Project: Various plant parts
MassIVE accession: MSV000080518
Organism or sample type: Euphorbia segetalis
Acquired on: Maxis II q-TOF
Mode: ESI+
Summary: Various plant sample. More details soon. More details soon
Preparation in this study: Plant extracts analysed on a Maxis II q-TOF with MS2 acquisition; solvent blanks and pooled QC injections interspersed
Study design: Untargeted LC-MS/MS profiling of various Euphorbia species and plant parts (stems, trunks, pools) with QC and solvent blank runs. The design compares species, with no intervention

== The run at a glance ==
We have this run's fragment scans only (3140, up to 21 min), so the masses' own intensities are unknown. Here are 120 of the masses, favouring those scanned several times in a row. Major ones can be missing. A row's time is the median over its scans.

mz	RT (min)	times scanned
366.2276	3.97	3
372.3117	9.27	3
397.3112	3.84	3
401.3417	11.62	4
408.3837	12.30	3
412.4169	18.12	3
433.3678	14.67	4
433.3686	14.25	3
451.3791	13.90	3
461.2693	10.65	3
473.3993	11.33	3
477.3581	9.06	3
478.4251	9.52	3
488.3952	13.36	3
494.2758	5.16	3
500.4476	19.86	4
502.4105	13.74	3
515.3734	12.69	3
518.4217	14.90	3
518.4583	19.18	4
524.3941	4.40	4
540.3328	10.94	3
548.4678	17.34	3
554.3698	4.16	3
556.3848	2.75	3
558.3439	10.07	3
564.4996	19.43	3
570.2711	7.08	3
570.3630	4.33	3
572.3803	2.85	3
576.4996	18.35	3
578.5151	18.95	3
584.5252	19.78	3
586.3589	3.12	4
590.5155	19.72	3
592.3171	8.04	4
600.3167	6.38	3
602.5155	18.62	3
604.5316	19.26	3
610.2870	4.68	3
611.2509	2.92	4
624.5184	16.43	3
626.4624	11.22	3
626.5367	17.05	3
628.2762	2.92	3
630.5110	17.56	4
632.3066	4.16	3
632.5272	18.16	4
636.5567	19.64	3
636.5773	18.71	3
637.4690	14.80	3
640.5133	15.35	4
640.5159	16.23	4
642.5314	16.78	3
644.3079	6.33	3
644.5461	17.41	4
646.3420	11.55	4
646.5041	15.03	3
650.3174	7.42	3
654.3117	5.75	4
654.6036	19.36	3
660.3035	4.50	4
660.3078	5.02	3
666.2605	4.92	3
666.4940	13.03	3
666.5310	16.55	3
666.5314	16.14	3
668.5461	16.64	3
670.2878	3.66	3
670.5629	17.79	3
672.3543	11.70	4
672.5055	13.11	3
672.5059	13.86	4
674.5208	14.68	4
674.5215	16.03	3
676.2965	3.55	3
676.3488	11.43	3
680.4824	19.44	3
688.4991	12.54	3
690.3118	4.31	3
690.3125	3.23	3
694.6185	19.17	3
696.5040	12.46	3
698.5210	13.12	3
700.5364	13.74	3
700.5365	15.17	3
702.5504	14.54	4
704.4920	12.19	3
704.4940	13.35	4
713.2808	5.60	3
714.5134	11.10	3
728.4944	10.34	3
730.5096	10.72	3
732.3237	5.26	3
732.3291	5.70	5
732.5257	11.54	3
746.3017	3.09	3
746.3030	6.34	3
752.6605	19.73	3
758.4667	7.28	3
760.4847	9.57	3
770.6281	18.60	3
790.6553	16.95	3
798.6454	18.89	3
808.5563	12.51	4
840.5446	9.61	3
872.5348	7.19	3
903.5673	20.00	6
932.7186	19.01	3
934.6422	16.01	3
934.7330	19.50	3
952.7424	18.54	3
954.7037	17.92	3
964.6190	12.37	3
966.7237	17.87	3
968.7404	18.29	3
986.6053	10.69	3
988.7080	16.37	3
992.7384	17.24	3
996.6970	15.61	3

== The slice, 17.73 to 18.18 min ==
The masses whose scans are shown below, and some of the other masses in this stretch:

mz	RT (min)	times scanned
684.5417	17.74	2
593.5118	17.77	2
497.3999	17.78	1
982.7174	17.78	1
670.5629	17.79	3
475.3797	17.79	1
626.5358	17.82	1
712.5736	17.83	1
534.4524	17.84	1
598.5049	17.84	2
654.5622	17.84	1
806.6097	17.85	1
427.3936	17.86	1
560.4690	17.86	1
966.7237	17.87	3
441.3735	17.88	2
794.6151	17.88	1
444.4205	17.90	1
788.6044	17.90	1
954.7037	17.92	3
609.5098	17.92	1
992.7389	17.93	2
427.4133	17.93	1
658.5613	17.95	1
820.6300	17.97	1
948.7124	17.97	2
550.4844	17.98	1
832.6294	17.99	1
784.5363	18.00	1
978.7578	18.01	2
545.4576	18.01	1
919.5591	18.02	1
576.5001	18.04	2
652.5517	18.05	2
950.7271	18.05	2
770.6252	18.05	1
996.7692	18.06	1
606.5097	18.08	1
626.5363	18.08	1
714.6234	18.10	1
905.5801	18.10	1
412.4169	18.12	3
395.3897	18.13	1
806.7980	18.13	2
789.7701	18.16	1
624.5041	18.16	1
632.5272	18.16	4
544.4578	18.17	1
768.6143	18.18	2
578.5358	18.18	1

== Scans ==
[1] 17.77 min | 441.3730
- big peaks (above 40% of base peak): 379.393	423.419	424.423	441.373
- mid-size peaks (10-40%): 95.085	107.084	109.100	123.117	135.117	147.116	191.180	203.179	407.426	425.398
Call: The ion is C30H49O2+. A better scan would help confirm this.

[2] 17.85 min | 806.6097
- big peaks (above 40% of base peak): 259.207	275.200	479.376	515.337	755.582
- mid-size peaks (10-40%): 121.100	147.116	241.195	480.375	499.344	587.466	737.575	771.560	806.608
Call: Small ions: 147.116 C11H15+. No confident formula. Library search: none.

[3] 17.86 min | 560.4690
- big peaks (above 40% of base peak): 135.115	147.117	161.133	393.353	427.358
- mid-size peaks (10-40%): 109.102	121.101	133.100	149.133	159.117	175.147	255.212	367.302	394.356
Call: Small ions: 161.133 C12H17+, 159.117 C12H15+, 147.117 C11H15+, 109.102 C8H13+. No confident formula. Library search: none.

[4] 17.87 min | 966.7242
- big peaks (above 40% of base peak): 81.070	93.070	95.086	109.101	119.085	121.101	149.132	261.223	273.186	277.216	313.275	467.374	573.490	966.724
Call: Small ions: 149.132 C11H17+, 119.085 C9H11+, 109.101 C8H13+, 95.086 C7H11+, 93.070 C7H9+, 81.070 C6H9+. No confident formula. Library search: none.

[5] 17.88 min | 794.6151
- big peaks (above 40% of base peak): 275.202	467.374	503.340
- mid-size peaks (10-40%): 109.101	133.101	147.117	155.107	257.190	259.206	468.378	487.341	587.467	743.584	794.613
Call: Small ions: 155.107 C9H15O2+, 147.117 C11H15+, 109.101 C8H13+. No confident formula. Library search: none.

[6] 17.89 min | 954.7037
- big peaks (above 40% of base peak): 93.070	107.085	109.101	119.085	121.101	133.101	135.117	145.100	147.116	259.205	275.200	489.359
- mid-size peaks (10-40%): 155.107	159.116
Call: Small ions: 159.116 C12H15+, 155.107 C9H15O2+, 147.116 C11H15+, 145.100 C11H13+, 135.117 C10H15+, 119.085 C9H11+, 109.101 C8H13+, 107.085 C8H11+, 93.070 C7H9+. No confident formula. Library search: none.

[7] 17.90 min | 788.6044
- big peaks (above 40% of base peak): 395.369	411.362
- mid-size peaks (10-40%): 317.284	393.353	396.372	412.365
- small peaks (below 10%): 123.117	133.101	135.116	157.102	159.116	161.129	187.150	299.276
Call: Small ions: 135.116 C10H15+. No confident formula. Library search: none.

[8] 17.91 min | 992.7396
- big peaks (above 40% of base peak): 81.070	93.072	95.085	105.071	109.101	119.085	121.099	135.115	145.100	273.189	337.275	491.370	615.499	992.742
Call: Tentative composition C57H102NO12+.

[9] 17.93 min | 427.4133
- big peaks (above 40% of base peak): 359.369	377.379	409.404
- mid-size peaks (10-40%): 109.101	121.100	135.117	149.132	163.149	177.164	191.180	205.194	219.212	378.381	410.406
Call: Small ions: 149.132 C11H17+, 135.117 C10H15+, 109.101 C8H13+. No confident formula. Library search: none.

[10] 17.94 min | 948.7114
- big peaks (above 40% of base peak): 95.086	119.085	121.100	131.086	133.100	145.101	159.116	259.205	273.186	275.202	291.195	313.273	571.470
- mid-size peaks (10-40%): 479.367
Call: Small ions: 159.116 C12H15+, 145.101 C11H13+, 131.086 C10H11+, 119.085 C9H11+, 95.086 C7H11+. No confident formula. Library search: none.

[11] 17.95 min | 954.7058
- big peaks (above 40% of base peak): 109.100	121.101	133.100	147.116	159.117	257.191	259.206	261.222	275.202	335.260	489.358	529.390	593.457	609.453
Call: Small ions: 159.117 C12H15+, 147.116 C11H15+, 109.100 C8H13+. No confident formula. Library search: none.

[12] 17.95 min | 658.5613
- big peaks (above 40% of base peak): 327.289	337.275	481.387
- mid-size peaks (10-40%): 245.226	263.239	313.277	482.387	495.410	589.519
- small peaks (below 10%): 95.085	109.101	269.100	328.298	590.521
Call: The ion is C38H76NO7+.
Assigned peaks: 337.275: C24H35N+•; 328.298: C23H38N+; 327.289: C20H39O3+; 313.277: C22H35N+•; 245.226: C18H29+; 109.101: C8H13+; 95.085: C7H11+

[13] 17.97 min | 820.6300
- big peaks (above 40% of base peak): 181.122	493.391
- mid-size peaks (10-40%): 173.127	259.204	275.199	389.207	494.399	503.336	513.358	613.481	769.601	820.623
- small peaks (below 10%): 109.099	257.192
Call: No confident formula. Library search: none.

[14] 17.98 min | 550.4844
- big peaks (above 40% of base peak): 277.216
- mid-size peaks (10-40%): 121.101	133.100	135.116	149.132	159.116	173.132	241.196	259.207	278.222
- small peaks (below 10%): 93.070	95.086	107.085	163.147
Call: Tentatively 8-hexadecanoyloxyoctadeca-9,12,15-trienoic acid, CCC=CCC=CCC=CC(CCCCCCC(=O)O)OC(=O)CCCCCCCCCCCCCCC or a related isomer (C34H60O4, [M+NH4]+).
Possible structures for C34H60O4 [M+NH4]+ (probability): 8-hexadecanoyloxyoctadeca-9,12,15-trienoic acid, CCC=CCC=CCC=CC(CCCCCCC(=O)O)OC(=O)CCCCCCCCCCCCCCC 0.19; Mayolene-16, CCC=CCC=CC(C=CCCCCCCCC(=O)O)OC(=O)CCCCCCCCCCCCCCC 0.04; something else 0.77
Assigned peaks: 277.216: C18H29O2+; 173.132: C13H17+; 163.147: C12H19+; 159.116: C12H15+; 149.132: C11H17+; 135.116: C10H15+; 107.085: C8H11+; 95.086: C7H11+; 93.070: C7H9+

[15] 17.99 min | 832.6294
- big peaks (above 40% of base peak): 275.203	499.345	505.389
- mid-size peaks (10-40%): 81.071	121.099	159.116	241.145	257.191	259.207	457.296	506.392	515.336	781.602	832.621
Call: Small ions: 159.116 C12H15+. No confident formula. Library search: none.

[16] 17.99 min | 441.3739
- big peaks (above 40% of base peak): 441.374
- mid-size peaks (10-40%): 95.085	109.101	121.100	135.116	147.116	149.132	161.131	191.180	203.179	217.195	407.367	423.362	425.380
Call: The ion is C30H49O2+.
Assigned peaks: 441.374: C30H49O2+ precursor; 423.362: C30H47O+ (loss of H2O); 217.195: C16H25+; 203.179: C15H23+; 191.180: C14H23+; 149.132: C11H17+; 147.116: C11H15+; 135.116: C10H15+; 109.101: C8H13+; 95.085: C7H11+

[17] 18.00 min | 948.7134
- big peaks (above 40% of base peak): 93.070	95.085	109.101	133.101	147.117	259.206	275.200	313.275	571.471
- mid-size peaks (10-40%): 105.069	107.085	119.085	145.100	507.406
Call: Small ions: 119.085 C9H11+, 109.101 C8H13+, 107.085 C8H11+, 105.069 C8H9+, 95.085 C7H11+, 93.070 C7H9+. No confident formula. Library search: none.

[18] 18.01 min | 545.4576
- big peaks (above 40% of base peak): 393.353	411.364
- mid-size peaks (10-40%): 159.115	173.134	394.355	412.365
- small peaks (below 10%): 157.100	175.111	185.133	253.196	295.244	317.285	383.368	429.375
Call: Tentative composition C35H61O4+. Some main peaks are unassigned, so the spectrum may be mixed.

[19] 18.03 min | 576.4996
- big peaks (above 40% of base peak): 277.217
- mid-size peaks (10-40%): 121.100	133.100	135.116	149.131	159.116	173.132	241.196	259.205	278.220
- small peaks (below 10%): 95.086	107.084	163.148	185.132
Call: Likely formula C36H62O4 ([M+NH4]+, ion C36H66NO4+). Likely class: Fatty Acyls.
Assigned peaks: 259.205: C18H27O+; 241.196: C18H25+; 185.132: C14H17+; 173.132: C13H17+; 163.148: C12H19+; 159.116: C12H15+; 149.131: C11H17+; 135.116: C10H15+; 95.086: C7H11+

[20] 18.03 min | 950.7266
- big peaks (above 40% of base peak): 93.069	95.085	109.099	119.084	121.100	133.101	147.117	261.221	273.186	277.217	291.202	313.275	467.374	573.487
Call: Small ions: 147.117 C11H15+, 95.085 C7H11+. No confident formula. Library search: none.

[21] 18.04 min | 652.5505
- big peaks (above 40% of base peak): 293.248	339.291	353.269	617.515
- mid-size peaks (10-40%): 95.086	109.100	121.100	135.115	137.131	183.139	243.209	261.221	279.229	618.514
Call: The ion is C39H74NO6+.
Assigned peaks: 617.515: C39H69O5+ (loss of H2O + NH3); 353.269: C21H37O4+; 339.291: C24H37N+•; 261.221: C18H29O+; 243.209: C18H27+; 137.131: C10H17+; 109.100: C8H13+; 95.086: C7H11+

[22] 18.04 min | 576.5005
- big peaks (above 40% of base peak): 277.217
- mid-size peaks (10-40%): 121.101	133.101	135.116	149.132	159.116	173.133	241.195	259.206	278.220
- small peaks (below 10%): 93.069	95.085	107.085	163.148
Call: Tentative composition C36H66NO4+.
Assigned peaks: 259.206: C18H27O+; 241.195: C18H25+; 173.133: C13H17+; 163.148: C12H19+; 159.116: C12H15+; 149.132: C11H17+; 135.116: C10H15+; 107.085: C8H11+; 95.085: C7H11+; 93.069: C7H9+

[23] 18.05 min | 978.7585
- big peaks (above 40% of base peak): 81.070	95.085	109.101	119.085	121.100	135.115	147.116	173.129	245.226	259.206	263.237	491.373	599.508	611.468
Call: Small ions: 119.085 C9H11+, 109.101 C8H13+, 95.085 C7H11+, 81.070 C6H9+. No confident formula. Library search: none.

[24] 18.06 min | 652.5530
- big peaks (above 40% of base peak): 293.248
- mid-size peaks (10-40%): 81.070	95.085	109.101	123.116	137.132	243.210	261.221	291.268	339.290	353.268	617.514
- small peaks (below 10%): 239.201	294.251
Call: The ion is C39H74NO6+.
Assigned peaks: 617.514: C39H69O5+ (loss of H2O + NH3); 353.268: C21H37O4+; 339.290: C21H39O3+; 291.268: C20H35O+; 261.221: C18H29O+; 243.210: C18H27+; 239.201: C15H27O2+; 137.132: C10H17+; 123.116: C9H15+; 109.101: C8H13+; 95.085: C7H11+; 81.070: C6H9+

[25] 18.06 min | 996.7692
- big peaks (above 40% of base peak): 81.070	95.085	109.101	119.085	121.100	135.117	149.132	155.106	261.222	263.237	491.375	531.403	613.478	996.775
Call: Small ions: 149.132 C11H17+, 135.117 C10H15+, 119.085 C9H11+, 109.101 C8H13+, 95.085 C7H11+, 81.070 C6H9+. No confident formula. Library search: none.

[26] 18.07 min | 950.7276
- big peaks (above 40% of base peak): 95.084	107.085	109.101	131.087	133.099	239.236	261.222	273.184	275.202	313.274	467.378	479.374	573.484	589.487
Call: Tentative composition C55H100NO11+. Another ion of the same compound would help confirm this.
Assigned peaks: 573.484: C37H65O4+; 313.274: C19H37O3+; 273.184: C18H25O2+; 239.236: C16H31O+; 109.101: C8H13+; 107.085: C8H11+; 95.084: C7H11+

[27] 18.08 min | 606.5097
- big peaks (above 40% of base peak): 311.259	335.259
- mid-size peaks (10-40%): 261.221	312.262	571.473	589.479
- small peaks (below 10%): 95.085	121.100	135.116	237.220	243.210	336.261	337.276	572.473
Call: Lipid: DG 16:1_18:3 (C37H64O5, [M+NH4]+). Double-bond positions are not determined.
Assigned peaks: 589.479: C37H65O5+ (loss of NH3); 571.473: C37H63O4+ (loss of H2O + NH3); 335.259: C21H35O3+; 311.259: C19H35O3+; 261.221: C18H29O+; 243.210: C18H27+; 237.220: C16H29O+; 135.116: C10H15+; 95.085: C7H11+

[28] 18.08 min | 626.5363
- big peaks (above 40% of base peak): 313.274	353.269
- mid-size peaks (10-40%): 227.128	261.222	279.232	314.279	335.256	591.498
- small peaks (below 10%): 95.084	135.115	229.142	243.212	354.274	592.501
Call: Tentative composition C37H72NO6+.
Assigned peaks: 591.498: C37H67O5+ (loss of H2O + NH3); 353.269: C21H37O4+; 335.256: C21H35O3+; 313.274: C19H37O3+; 279.232: C18H31O2+; 261.222: C18H29O+; 229.142: C12H21O4+; 95.084: C7H11+

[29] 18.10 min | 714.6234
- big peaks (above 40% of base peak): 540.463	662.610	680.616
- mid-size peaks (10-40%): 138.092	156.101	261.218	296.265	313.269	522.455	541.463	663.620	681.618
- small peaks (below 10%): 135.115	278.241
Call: Tentative composition C42H84NO7+.

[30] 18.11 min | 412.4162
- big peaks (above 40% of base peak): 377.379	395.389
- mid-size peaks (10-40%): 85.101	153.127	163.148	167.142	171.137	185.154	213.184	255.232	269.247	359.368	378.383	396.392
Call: Precursor loses NH3 to 395.389, H2O + NH3 to 377.379. Small ions: 163.148 C12H19+, 85.101 C6H13+. No confident formula. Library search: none.

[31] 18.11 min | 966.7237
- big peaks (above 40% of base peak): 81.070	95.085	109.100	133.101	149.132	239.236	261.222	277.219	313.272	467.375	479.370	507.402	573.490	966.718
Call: Small ions: 149.132 C11H17+, 95.085 C7H11+, 81.070 C6H9+. No confident formula. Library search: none.

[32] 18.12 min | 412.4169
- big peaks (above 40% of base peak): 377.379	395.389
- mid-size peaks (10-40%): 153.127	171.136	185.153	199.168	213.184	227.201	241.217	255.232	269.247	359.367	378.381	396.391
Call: Precursor loses NH3 to 395.389, H2O + NH3 to 377.379. No confident formula. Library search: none.

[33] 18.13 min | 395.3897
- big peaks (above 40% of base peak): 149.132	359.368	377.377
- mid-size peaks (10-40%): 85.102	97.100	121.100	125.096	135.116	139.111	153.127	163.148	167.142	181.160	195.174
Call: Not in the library, but it fragments like FA 22:1 offset by +56.0626 = +C4H8. Ion C26H51O2+, neutral C26H50O2. Likely change: C4H8 more (longer chain). Treat the relationship as a lead only.
Assigned peaks: 377.377: C26H49O+ (loss of H2O); 359.368: C26H47+ (loss of 2 H2O); 195.174: C13H23O+; 167.142: C11H19O+; 163.148: C12H19+; 153.127: C10H17O+; 149.132: C11H17+; 139.111: C9H15O+; 135.116: C10H15+; 125.096: C8H13O+; 97.100: C7H13+; 85.102: C6H13+

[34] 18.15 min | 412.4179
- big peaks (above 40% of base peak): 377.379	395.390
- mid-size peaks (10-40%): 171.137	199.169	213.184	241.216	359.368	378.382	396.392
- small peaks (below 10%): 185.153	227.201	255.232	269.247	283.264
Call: Precursor loses NH3 to 395.390, H2O + NH3 to 377.379. No confident formula. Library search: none.

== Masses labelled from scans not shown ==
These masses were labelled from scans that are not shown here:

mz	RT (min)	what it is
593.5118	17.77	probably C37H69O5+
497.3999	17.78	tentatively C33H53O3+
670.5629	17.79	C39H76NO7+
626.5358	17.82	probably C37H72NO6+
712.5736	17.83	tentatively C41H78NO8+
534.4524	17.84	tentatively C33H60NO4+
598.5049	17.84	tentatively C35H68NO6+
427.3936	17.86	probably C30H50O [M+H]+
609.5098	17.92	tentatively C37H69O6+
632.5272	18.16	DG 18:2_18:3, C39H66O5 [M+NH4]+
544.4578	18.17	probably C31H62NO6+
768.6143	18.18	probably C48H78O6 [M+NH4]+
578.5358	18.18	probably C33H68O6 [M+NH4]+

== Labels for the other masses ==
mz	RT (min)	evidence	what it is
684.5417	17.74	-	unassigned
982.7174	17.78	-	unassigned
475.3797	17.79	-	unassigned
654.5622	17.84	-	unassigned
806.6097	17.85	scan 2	unassigned
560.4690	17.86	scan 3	unassigned
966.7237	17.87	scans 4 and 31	unassigned
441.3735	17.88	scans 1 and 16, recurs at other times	probably C30H49O2+ (perhaps background, or a peak's tail)
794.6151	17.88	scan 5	unassigned
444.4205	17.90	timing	probably [M+NH4]+ of the molecule that gives 427.3936 (C30H50O)
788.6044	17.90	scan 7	unassigned
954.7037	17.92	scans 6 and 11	unassigned
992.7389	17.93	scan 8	tentatively C57H102NO12+
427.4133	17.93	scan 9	unassigned
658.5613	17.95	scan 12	C38H76NO7+
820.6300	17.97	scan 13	unassigned
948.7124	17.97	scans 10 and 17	unassigned
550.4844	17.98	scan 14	tentatively 8-hexadecanoyloxyoctadeca-9,12,15-trienoic acid or an isomer, C34H60O4 [M+NH4]+
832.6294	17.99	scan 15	unassigned
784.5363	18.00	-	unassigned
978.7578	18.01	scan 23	unassigned
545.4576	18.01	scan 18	tentatively C35H61O4+ (the spectrum may be mixed)
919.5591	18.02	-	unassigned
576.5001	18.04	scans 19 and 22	probably C36H62O4 [M+NH4]+
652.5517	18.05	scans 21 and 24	C39H74NO6+
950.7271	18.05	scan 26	tentatively C55H100NO11+
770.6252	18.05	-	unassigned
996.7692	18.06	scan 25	unassigned
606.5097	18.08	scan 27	DG 16:1_18:3, C37H64O5 [M+NH4]+, though it lies in a PEG-type series
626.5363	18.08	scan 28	tentatively C37H72NO6+
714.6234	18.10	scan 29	tentatively C42H84NO7+
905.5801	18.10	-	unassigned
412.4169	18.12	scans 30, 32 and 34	unassigned
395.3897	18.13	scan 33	C26H51O2+
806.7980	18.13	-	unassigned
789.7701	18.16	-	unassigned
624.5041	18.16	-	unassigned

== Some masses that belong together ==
- At 17.86 min, 2 masses probably come from one molecule, C30H50O: 427.3936 [M+H]+ and 444.4205 [M+NH4]+.